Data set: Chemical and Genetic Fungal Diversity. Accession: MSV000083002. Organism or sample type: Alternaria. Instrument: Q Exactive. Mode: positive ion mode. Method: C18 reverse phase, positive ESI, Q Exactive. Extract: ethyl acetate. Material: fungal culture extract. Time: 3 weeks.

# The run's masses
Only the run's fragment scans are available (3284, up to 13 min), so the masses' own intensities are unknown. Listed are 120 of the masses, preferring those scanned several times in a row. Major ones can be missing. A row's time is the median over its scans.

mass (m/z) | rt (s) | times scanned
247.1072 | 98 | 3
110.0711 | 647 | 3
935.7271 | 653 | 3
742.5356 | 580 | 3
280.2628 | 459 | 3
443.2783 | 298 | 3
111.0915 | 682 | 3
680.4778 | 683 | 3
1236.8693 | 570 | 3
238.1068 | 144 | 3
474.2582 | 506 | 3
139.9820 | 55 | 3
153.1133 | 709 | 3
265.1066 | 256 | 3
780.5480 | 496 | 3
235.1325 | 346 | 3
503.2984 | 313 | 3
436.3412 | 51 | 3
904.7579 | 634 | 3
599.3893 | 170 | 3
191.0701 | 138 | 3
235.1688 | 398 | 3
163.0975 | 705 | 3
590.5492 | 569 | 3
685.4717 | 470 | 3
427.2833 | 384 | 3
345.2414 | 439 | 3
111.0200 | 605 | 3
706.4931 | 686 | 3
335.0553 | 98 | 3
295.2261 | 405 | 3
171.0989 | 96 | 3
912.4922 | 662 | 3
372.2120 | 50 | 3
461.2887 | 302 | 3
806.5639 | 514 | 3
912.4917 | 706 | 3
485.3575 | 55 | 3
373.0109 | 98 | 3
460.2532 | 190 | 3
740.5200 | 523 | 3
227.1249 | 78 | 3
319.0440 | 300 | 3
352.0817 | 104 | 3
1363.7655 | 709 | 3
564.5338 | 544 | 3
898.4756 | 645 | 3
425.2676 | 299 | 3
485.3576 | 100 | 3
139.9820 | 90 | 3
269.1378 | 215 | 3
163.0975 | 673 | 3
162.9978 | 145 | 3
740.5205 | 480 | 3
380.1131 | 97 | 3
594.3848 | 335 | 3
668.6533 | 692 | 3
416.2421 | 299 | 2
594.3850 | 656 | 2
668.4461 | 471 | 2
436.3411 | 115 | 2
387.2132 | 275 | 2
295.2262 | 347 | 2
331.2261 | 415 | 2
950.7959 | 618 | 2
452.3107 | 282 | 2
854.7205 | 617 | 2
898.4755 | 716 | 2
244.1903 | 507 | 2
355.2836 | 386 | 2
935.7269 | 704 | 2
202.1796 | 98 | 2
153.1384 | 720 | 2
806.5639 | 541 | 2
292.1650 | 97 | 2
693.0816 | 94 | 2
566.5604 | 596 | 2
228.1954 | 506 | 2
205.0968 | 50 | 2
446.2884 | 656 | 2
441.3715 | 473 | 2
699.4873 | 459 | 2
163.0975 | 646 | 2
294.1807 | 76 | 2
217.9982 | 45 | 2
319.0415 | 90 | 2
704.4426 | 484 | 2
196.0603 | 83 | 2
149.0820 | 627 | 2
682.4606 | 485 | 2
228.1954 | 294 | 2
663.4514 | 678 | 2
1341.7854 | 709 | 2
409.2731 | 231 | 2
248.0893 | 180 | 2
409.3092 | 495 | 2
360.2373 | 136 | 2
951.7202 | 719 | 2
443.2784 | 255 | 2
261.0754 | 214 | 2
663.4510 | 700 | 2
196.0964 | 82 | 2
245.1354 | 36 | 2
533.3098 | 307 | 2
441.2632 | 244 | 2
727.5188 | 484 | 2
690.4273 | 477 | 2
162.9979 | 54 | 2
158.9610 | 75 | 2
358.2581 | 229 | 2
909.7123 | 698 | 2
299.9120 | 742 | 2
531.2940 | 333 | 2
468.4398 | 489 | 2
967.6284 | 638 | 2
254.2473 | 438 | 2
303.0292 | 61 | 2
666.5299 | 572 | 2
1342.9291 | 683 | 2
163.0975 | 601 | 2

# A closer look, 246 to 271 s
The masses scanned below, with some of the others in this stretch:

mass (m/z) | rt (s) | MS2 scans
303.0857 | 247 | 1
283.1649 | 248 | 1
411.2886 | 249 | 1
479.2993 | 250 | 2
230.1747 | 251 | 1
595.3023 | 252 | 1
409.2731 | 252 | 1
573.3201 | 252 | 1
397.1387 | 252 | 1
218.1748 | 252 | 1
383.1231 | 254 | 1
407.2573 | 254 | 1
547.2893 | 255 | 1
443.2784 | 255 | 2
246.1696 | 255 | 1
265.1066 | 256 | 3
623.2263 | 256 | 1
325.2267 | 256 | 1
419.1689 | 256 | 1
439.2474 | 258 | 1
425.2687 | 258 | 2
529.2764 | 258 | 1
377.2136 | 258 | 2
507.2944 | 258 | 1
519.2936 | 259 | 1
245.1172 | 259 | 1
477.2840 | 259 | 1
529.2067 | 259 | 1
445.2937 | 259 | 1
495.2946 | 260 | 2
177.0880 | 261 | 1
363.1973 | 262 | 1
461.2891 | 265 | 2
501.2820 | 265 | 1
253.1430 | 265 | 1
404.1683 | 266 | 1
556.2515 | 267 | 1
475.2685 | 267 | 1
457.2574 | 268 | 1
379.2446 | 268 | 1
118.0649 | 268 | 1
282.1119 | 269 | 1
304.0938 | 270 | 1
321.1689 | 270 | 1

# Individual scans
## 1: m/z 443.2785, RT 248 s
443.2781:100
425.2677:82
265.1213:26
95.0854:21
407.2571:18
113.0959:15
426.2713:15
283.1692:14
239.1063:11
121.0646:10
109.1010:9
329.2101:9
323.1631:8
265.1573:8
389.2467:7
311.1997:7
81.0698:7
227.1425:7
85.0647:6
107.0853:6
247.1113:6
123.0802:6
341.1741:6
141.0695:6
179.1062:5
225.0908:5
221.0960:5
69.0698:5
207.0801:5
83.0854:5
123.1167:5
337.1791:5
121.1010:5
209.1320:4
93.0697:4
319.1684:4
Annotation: The ion is C27H39O5+. Estimated probability 0.95.
Peak assignments: m/z 69.0698 C5H9+ | m/z 81.0698 C6H9+ | m/z 83.0854 C6H11+ | m/z 85.0647 C5H9O+ | m/z 93.0697 C7H9+ | m/z 95.0854 C7H11+ | m/z 107.0853 C8H11+ | m/z 109.1010 C8H13+ | m/z 113.0959 C7H13O+ | m/z 121.0646 C8H9O+ | m/z 121.1010 C9H13+ | m/z 123.0802 C8H11O+ | m/z 123.1167 C9H15+ | m/z 141.0695 C11H9+ | m/z 179.1062 C11H15O2+ | m/z 207.0801 C15H11O+ | m/z 209.1320 C16H17+ | m/z 221.0960 C16H13O+ | m/z 225.0908 C15H13O2+ | m/z 227.1425 C16H19O+ | m/z 239.1063 C16H15O2+ | m/z 265.1573 C19H21O+ loss of C8H18O4 | m/z 283.1692 C19H23O2+ loss of C8H16O3 | m/z 311.1997 C21H27O2+ loss of C6H12O3 | m/z 329.2101 C21H29O3+ loss of C6H10O2 | m/z 341.1741 C21H25O4+ loss of C6H14O | m/z 389.2467 C27H33O2+ loss of 3 H2O | m/z 407.2571 C27H35O3+ loss of 2 H2O | m/z 425.2677 C27H37O4+ loss of H2O | m/z 443.2781 precursor

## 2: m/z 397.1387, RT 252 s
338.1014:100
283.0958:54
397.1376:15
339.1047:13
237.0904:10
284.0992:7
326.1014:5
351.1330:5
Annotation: Best ion formula, uncertain: C21H21N2O6+. Estimated probability 0.69.
Peak assignments: m/z 237.0904 C16H13O2+ loss of C5H8N2O4 | m/z 283.0958 C17H15O4+ loss of C4H6N2O2 | m/z 326.1014 C18H16NO5+ loss of C3H5NO | m/z 338.1014 C19H16NO5+ loss of C2H5NO | m/z 351.1330 C20H19N2O4+ loss of CH2O2 | m/z 397.1376 precursor

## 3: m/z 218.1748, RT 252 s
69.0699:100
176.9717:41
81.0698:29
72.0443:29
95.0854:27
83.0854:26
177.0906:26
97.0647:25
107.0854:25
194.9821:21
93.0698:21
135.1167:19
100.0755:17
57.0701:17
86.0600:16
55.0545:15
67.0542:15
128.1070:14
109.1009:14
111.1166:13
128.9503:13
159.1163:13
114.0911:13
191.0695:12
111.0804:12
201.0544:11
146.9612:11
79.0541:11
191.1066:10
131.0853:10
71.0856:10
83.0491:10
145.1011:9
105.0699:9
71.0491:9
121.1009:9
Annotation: The ion is C11H24NO3+. Estimated probability 0.99.
Peak assignments: m/z 55.0545 C4H7+ loss of C7H17NO3 | m/z 57.0701 C4H9+ loss of C7H15NO3 | m/z 67.0542 C5H7+ | m/z 69.0699 C5H9+ loss of C6H15NO3 | m/z 71.0491 C4H7O+ loss of C7H17NO2 | m/z 71.0856 C5H11+ loss of C6H13NO3 | m/z 79.0541 C6H7+ | m/z 81.0698 C6H9+ | m/z 83.0491 C5H7O+ | m/z 83.0854 C6H11+ loss of C5H13NO3 | m/z 93.0698 C7H9+ | m/z 95.0854 C7H11+ | m/z 97.0647 C6H9O+ | m/z 105.0699 C8H9+ | m/z 107.0854 C8H11+ | m/z 109.1009 C8H13+ | m/z 111.0804 C7H11O+ | m/z 111.1166 C8H15+ loss of C3H9NO3 | m/z 121.1009 C9H13+ | m/z 135.1167 C10H15+

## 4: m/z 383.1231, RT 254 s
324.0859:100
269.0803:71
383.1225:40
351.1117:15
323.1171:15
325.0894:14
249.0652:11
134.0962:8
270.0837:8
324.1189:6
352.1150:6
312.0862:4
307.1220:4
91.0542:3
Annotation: Formula candidates: C20H19N2O6+, score 0.55. If right, neutral C20H18N2O6, [M+H]+. Assuming C20H19N2O6+: assigned ions: 324.0859 C18H14NO5+, 312.0862 C17H14NO5+, 269.0803 C16H13O4+, 249.0652 C15H9N2O2+, 134.0962 C9H12N+. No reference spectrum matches.

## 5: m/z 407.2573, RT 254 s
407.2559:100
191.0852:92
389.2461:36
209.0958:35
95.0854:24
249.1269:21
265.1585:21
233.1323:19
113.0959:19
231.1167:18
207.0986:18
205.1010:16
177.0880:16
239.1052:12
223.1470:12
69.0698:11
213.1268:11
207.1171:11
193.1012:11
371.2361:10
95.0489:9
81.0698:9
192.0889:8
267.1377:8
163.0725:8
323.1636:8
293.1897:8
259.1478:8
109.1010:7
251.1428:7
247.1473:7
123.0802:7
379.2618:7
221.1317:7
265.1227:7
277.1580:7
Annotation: Formula only (level 4): ion C27H35O3+; adduct uncertain.
Peak assignments: m/z 69.0698 C5H9+ | m/z 81.0698 C6H9+ | m/z 95.0489 C6H7O+ | m/z 95.0854 C7H11+ | m/z 109.1010 C8H13+ | m/z 113.0959 C7H13O+ | m/z 123.0802 C8H11O+ | m/z 191.0852 C15H11+ | m/z 193.1012 C15H13+ | m/z 205.1010 C16H13+ | m/z 207.1171 C16H15+ | m/z 209.0958 C15H13O+ loss of C12H22O2 | m/z 213.1268 C15H17O+ loss of C12H18O2 | m/z 221.1317 C17H17+ loss of C10H18O3 | m/z 223.1470 C17H19+ loss of C10H16O3 | m/z 231.1167 C18H15+ loss of C9H20O3 | m/z 233.1323 C18H17+ loss of C9H18O3 | m/z 247.1473 C19H19+ loss of C8H16O3 | m/z 249.1269 C18H17O+ loss of C9H18O2 | m/z 251.1428 C18H19O+ loss of C9H16O2 | m/z 259.1478 C20H19+ loss of C7H16O3 | m/z 265.1227 C18H17O2+ loss of C9H18O | m/z 265.1585 C19H21O+ loss of C8H14O2 | m/z 267.1377 C18H19O2+ loss of C9H16O | m/z 277.1580 C20H21O+ loss of C7H14O2 | m/z 293.1897 C21H25O+ loss of C6H10O2 | m/z 323.1636 C21H23O3+ loss of C6H12 | m/z 371.2361 C27H31O+ loss of 2 H2O | m/z 379.2618 C26H35O2+ loss of CO | m/z 389.2461 C27H33O2+ loss of H2O | m/z 407.2559 precursor

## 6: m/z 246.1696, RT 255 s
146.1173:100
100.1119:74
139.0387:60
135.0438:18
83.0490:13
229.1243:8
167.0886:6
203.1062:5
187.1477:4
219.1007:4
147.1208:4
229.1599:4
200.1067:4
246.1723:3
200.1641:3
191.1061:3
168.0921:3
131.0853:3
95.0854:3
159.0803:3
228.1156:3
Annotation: Best ion formula, uncertain: C12H24NO4+. This ion alone may not settle the call. Estimated probability 0.87.
Peak assignments: m/z 83.0490 C5H7O+ loss of C7H17NO3 | m/z 135.0438 C8H7O2+ | m/z 246.1723 precursor

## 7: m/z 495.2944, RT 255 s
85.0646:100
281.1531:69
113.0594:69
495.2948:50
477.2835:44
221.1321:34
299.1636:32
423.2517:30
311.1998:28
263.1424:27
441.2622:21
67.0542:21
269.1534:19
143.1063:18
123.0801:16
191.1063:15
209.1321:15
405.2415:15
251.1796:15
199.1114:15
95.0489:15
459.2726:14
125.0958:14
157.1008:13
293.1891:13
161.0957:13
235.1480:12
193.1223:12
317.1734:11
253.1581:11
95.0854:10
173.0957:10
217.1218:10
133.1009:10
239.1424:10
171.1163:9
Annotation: Ion C27H43O8+, likely [M+H]+ of C27H42O8; structure open. Estimated probability 0.93.
Peak assignments: m/z 67.0542 C5H7+ | m/z 85.0646 C5H9O+ | m/z 95.0489 C6H7O+ | m/z 95.0854 C7H11+ | m/z 113.0594 C6H9O2+ | m/z 123.0801 C8H11O+ | m/z 125.0958 C8H13O+ | m/z 133.1009 C10H13+ | m/z 143.1063 C8H15O2+ | m/z 157.1008 C12H13+ | m/z 161.0957 C11H13O+ | m/z 171.1163 C13H15+ | m/z 173.0957 C12H13O+ | m/z 191.1063 C12H15O2+ | m/z 193.1223 C12H17O2+ | m/z 199.1114 C14H15O+ | m/z 209.1321 C16H17+ | m/z 217.1218 C14H17O2+ | m/z 221.1321 C17H17+ | m/z 235.1480 C18H19+ | m/z 239.1424 C17H19O+ | m/z 251.1796 C19H23+ | m/z 253.1581 C18H21O+ | m/z 263.1424 C19H19O+ | m/z 269.1534 C18H21O2+ | m/z 317.1734 C19H25O4+ loss of C8H18O4 | m/z 405.2415 C27H33O3+ | m/z 423.2517 C27H35O4+ | m/z 441.2622 C27H37O5+ loss of 3 H2O | m/z 459.2726 C27H39O6+ loss of 2 H2O | m/z 477.2835 C27H41O7+ loss of H2O | m/z 495.2948 precursor

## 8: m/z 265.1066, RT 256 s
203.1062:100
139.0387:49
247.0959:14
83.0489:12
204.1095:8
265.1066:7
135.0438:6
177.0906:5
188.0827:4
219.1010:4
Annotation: The ion is C14H17O5+. Estimated probability 1.00.
Peak assignments: m/z 83.0489 C5H7O+ loss of C9H10O4 | m/z 135.0438 C8H7O2+ loss of C6H10O3 | m/z 139.0387 C7H7O3+ loss of C7H10O2 | m/z 177.0906 C11H13O2+ loss of C3H4O3 | m/z 203.1062 C13H15O2+ loss of CH2O3 | m/z 219.1010 C13H15O3+ loss of CH2O2 | m/z 247.0959 C14H15O4+ loss of H2O | m/z 265.1066 precursor

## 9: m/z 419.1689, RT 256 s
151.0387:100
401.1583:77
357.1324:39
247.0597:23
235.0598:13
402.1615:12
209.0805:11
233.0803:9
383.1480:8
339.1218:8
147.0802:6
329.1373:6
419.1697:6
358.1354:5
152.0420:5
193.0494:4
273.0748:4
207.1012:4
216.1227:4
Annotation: Ion C22H27O8+, likely [M+H]+ of C22H26O8; structure open. Estimated probability 0.93.
Peak assignments: m/z 147.0802 C10H11O+ | m/z 151.0387 C8H7O3+ | m/z 193.0494 C10H9O4+ | m/z 209.0805 C11H13O4+ | m/z 233.0803 C13H13O4+ loss of C9H14O4 | m/z 235.0598 C12H11O5+ loss of C10H16O3 | m/z 247.0597 C13H11O5+ loss of C9H16O3 | m/z 329.1373 C19H21O5+ loss of C3H6O3 | m/z 339.1218 C20H19O5+ | m/z 357.1324 C20H21O6+ loss of C2H6O2 | m/z 383.1480 C22H23O6+ loss of 2 H2O | m/z 401.1583 C22H25O7+ loss of H2O | m/z 419.1697 precursor

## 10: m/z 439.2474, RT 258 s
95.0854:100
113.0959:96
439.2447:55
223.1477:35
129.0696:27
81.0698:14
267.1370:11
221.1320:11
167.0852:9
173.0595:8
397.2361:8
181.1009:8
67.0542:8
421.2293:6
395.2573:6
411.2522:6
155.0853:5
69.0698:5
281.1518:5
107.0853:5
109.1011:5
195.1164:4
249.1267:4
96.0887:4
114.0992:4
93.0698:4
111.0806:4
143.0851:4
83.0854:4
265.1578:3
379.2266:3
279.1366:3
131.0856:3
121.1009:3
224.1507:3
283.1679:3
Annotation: Level 4: C27H35O5+.
Peak assignments: m/z 67.0542 C5H7+ | m/z 69.0698 C5H9+ | m/z 81.0698 C6H9+ | m/z 95.0854 C7H11+ | m/z 107.0853 C8H11+ | m/z 109.1011 C8H13+ | m/z 113.0959 C7H13O+ | m/z 129.0696 C10H9+ | m/z 155.0853 C12H11+ | m/z 167.0852 C13H11+ | m/z 173.0595 C11H9O2+ | m/z 181.1009 C14H13+ | m/z 195.1164 C15H15+ | m/z 221.1320 C17H17+ | m/z 223.1477 C17H19+ | m/z 249.1267 C18H17O+ loss of C9H18O4 | m/z 267.1370 C18H19O2+ loss of C9H16O3 | m/z 395.2573 C26H35O3+ loss of CO2 | m/z 397.2361 C25H33O4+ loss of C2H2O | m/z 411.2522 C26H35O4+ loss of CO | m/z 439.2447 precursor

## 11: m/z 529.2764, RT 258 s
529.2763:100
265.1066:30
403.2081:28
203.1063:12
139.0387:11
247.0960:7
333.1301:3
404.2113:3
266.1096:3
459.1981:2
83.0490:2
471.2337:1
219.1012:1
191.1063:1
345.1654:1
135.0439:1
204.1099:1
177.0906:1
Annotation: Ion C28H42NaO8+, likely [M+Na]+ of C28H42O8; structure open. Estimated probability 0.95.
Peak assignments: m/z 83.0490 C5H7O+ | m/z 139.0387 C7H7O3+ | m/z 191.1063 C12H15O2+ | m/z 203.1063 C13H15O2+ | m/z 219.1012 C13H15O3+ | m/z 247.0960 C14H15O4+ | m/z 265.1066 C14H17O5+ | m/z 333.1301 C16H22NaO6+ loss of C12H20O2 | m/z 345.1654 C18H26NaO5+ loss of C10H16O3 | m/z 403.2081 C21H32NaO6+ loss of C7H10O2 | m/z 459.1981 C23H32NaO8+ loss of C5H10 | m/z 471.2337 C25H36NaO7+ loss of C3H6O | m/z 529.2763 precursor

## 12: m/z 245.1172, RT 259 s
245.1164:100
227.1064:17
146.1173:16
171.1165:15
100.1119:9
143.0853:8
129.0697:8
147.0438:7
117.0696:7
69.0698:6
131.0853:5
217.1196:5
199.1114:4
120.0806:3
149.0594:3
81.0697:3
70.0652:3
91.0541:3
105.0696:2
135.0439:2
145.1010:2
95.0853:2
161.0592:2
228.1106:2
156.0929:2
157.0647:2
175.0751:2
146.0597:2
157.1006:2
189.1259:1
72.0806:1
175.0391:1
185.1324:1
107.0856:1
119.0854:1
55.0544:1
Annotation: Precursor loses H2O to 227.1064, CH2O2 to 199.1114, C2H2O3 to 171.1165. Fragments with one fitting formula: 171.1165 C13H15+, 157.1006 C12H13+, 145.1010 C11H13+, 143.0853 C11H11+, 131.0853 C10H11+, 129.0697 C10H9+, 120.0806 C8H10N+, 119.0854 C9H11+, 117.0696 C9H9+, 107.0856 C8H11+, 105.0696 C8H9+, 100.1119 C6H14N+, 95.0853 C7H11+, 91.0541 C7H7+, 81.0697 C6H9+, 72.0806 C4H10N+, 70.0652 C4H8N+, 69.0698 C5H9+, 55.0544 C4H7+. Commonly read as 120.0806 (phenylalanine immonium), 91.0541 (benzyl or tropylium), 70.0652 (proline immonium), though other structures fit. No formula scored well. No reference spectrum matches.

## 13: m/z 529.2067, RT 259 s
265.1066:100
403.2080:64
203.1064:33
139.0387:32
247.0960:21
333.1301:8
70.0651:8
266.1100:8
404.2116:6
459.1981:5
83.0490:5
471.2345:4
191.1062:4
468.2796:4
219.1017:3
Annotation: Best ion formula, uncertain: C28H33O10+. This ion alone may not settle the call. Estimated probability 0.62.
Peak assignments: m/z 83.0490 C5H7O+ | m/z 139.0387 C7H7O3+ | m/z 203.1064 C13H15O2+ | m/z 247.0960 C14H15O4+ | m/z 265.1066 C14H17O5+

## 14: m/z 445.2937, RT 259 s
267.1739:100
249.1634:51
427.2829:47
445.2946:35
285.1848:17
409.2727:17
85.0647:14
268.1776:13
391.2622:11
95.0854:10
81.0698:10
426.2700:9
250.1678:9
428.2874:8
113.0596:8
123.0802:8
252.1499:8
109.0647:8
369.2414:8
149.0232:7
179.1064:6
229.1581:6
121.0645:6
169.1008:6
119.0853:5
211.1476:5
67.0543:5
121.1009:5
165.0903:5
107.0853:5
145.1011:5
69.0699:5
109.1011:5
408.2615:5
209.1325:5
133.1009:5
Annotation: The ion is C27H41O5+. Estimated probability 1.00. Class: Steroids and steroid derivatives.
Peak assignments: m/z 67.0543 C5H7+ | m/z 69.0699 C5H9+ | m/z 81.0698 C6H9+ | m/z 85.0647 C5H9O+ | m/z 95.0854 C7H11+ | m/z 107.0853 C8H11+ | m/z 109.0647 C7H9O+ | m/z 109.1011 C8H13+ | m/z 113.0596 C6H9O2+ | m/z 119.0853 C9H11+ | m/z 121.0645 C8H9O+ | m/z 121.1009 C9H13+ | m/z 123.0802 C8H11O+ | m/z 133.1009 C10H13+ | m/z 145.1011 C11H13+ | m/z 149.0232 C8H5O3+ | m/z 165.0903 C10H13O2+ | m/z 169.1008 C13H13+ | m/z 179.1064 C11H15O2+ | m/z 209.1325 C16H17+ | m/z 211.1476 C16H19+ | m/z 229.1581 C16H21O+ | m/z 267.1739 C19H23O+ loss of C8H18O4 | m/z 285.1848 C19H25O2+ loss of C8H16O3 | m/z 369.2414 C24H33O3+ loss of C3H8O2 | m/z 391.2622 C27H35O2+ loss of 3 H2O | m/z 409.2727 C27H37O3+ loss of 2 H2O | m/z 427.2829 C27H39O4+ loss of H2O | m/z 445.2946 precursor

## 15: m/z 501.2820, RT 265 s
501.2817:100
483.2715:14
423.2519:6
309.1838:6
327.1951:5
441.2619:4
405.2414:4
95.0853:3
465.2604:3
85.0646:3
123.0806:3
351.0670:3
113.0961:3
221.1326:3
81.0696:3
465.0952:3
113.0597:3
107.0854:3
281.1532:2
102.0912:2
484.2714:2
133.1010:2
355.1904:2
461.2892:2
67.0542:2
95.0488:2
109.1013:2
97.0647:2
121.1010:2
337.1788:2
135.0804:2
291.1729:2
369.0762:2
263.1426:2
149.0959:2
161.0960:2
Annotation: Best ion formula, uncertain: C27H42NaO7+. Estimated probability 0.57.
Peak assignments: m/z 67.0542 C5H7+ | m/z 81.0696 C6H9+ | m/z 85.0646 C5H9O+ | m/z 95.0488 C6H7O+ | m/z 95.0853 C7H11+ | m/z 97.0647 C6H9O+ | m/z 107.0854 C8H11+ | m/z 109.1013 C8H13+ | m/z 113.0597 C6H9O2+ | m/z 113.0961 C7H13O+ | m/z 121.1010 C9H13+ | m/z 123.0806 C8H11O+ | m/z 133.1010 C10H13+ | m/z 135.0804 C9H11O+ | m/z 149.0959 C10H13O+ | m/z 161.0960 C11H13O+ | m/z 221.1326 C17H17+ | m/z 263.1426 C19H19O+ | m/z 327.1951 C21H27O3+ | m/z 405.2414 C27H33O3+ | m/z 423.2519 C27H35O4+ | m/z 461.2892 C27H41O6+ loss of HNaO | m/z 483.2715 C27H40NaO6+ loss of H2O | m/z 501.2817 precursor

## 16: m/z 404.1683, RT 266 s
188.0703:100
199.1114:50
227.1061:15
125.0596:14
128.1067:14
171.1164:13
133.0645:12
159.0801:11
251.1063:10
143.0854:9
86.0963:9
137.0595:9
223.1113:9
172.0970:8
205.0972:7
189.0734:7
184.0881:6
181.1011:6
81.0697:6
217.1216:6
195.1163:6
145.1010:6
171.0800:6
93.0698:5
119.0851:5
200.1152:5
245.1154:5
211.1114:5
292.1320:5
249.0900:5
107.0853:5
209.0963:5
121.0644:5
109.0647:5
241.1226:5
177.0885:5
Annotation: Best ion formula, uncertain: C21H26NO7+. A better scan would help confirm this. Estimated probability 0.56.
Peak assignments: m/z 81.0697 C6H9+ | m/z 86.0963 C5H12N+ | m/z 93.0698 C7H9+ | m/z 107.0853 C8H11+ | m/z 109.0647 C7H9O+ | m/z 119.0851 C9H11+ | m/z 121.0644 C8H9O+ | m/z 125.0596 C7H9O2+ | m/z 128.1067 C7H14NO+ | m/z 133.0645 C9H9O+ | m/z 137.0595 C8H9O2+ | m/z 143.0854 C11H11+ | m/z 145.1010 C11H13+ | m/z 159.0801 C11H11O+ | m/z 171.0800 C12H11O+ | m/z 171.1164 C13H15+ | m/z 172.0970 C8H14NO3+ | m/z 181.1011 C14H13+ | m/z 188.0703 C11H10NO2+ | m/z 195.1163 C15H15+ | m/z 199.1114 C14H15O+ | m/z 209.0963 C15H13O+ loss of C6H13NO6 | m/z 211.1114 C15H15O+ loss of C6H11NO6 | m/z 217.1216 C14H17O2+ loss of C7H9NO5 | m/z 223.1113 C16H15O+ loss of C5H11NO6 | m/z 227.1061 C15H15O2+ loss of C6H11NO5 | m/z 241.1226 C16H17O2+ loss of C5H9NO5 | m/z 251.1063 C17H15O2+ loss of C4H11NO5 | m/z 292.1320 C19H18NO2+

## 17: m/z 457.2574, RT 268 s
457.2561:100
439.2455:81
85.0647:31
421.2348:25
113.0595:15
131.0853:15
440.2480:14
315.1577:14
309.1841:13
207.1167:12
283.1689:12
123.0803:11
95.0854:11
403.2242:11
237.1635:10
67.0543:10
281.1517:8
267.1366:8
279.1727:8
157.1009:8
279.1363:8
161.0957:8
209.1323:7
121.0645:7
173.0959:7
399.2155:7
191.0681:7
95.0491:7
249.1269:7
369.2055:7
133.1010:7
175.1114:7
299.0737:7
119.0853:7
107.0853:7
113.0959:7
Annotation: The ion is C27H37O6+. Estimated probability 1.00.
Peak assignments: m/z 67.0543 C5H7+ | m/z 85.0647 C5H9O+ | m/z 95.0491 C6H7O+ | m/z 95.0854 C7H11+ | m/z 107.0853 C8H11+ | m/z 113.0595 C6H9O2+ | m/z 113.0959 C7H13O+ | m/z 119.0853 C9H11+ | m/z 121.0645 C8H9O+ | m/z 123.0803 C8H11O+ | m/z 131.0853 C10H11+ | m/z 133.1010 C10H13+ | m/z 157.1009 C12H13+ | m/z 161.0957 C11H13O+ | m/z 173.0959 C12H13O+ | m/z 175.1114 C12H15O+ | m/z 207.1167 C16H15+ | m/z 209.1323 C16H17+ | m/z 237.1635 C18H21+ | m/z 249.1269 C18H17O+ | m/z 267.1366 C18H19O2+ loss of C9H18O4 | m/z 283.1689 C19H23O2+ loss of C8H14O4 | m/z 309.1841 C21H25O2+ loss of C6H12O4 | m/z 315.1577 C19H23O4+ loss of C8H14O2 | m/z 369.2055 C23H29O4+ loss of C4H8O2 | m/z 399.2155 C24H31O5+ loss of C3H6O | m/z 457.2561 precursor

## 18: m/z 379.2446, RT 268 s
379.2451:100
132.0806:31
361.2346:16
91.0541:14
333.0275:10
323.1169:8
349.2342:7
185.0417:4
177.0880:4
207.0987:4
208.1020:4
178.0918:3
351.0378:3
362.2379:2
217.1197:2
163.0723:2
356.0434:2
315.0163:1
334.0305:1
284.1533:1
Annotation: Best ion formula, uncertain: C20H36NaO5+. A better scan would help confirm this.

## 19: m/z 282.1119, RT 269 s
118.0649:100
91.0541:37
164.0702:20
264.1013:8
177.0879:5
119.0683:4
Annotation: Ion C17H16NO3+, likely [M+H]+ of C17H15NO3; structure open. Estimated probability 0.99.
Peak assignments: m/z 91.0541 C7H7+ loss of C10H9NO3 | m/z 118.0649 C8H8N+ loss of C9H8O3 | m/z 164.0702 C9H10NO2+ loss of C8H6O | m/z 264.1013 C17H14NO2+ loss of H2O
Possible structures for C17H15NO3 [M+H]+ (probability): 0.17 O=C(Cc1ccccc1)NC(=Cc1ccccc1)C(=O)O (in silico) | 0.83 not listed

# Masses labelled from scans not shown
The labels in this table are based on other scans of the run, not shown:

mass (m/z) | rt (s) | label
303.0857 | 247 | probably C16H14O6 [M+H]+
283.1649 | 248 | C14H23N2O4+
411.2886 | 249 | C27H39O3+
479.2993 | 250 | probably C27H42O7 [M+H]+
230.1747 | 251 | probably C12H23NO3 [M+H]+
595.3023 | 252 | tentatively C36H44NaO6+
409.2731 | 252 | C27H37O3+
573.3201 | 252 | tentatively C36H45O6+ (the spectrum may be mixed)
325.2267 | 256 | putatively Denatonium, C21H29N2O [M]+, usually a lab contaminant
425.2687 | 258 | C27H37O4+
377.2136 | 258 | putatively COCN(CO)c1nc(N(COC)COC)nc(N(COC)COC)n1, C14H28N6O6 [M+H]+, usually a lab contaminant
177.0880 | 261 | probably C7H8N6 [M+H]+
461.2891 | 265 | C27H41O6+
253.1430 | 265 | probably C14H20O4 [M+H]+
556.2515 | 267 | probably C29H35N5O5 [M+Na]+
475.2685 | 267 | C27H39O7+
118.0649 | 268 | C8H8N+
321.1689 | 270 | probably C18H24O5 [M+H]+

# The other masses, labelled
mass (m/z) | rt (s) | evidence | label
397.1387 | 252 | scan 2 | tentatively C21H21N2O6+
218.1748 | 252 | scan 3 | C11H24NO3+
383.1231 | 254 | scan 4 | not assigned
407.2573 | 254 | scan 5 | C27H35O3+
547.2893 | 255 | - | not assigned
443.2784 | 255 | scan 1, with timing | probably [M+H-2H2O]+ of the molecule that gives 479.2993 (C27H42O7)
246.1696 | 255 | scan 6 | tentatively C12H24NO4+
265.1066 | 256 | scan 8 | C14H17O5+
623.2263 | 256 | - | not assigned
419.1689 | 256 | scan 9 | probably C22H26O8 [M+H]+
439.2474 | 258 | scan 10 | C27H35O5+
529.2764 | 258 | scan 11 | probably C28H42O8 [M+Na]+
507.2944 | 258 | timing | probably [M+H]+ of the molecule that gives 529.2764 (C28H42O8)
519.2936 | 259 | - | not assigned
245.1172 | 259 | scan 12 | not assigned
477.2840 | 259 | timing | probably [M+H-H2O]+ of the molecule that gives 495.2946 (C27H42O8)
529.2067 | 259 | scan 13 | tentatively C28H33O10+
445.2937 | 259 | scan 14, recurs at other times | C27H41O5+ (perhaps background, or a peak's tail)
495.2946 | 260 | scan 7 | probably C27H42O8 [M+H]+
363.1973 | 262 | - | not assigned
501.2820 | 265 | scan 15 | tentatively C27H42NaO7+
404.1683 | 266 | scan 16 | tentatively C21H26NO7+
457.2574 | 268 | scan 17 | C27H37O6+
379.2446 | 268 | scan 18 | tentatively C20H36NaO5+
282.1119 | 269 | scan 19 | probably C17H15NO3 [M+H]+
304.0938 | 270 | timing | probably [M+Na]+ of the molecule that gives 282.1119 (C17H15NO3)

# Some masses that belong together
- At 250 s, 2 masses probably come from one molecule, C27H42O7: 479.2993 [M+H]+ and 443.2784 [M+H-2H2O]+.
- At 258 s, 2 masses probably come from one molecule, C28H42O8: 529.2764 [M+Na]+ and 507.2944 [M+H]+.
- At 260 s, 2 masses probably come from one molecule, C27H42O8: 495.2946 [M+H]+ and 477.2840 [M+H-H2O]+.
- At 269 s, 2 masses probably come from one molecule, C17H15NO3: 282.1119 [M+H]+ and 304.0938 [M+Na]+.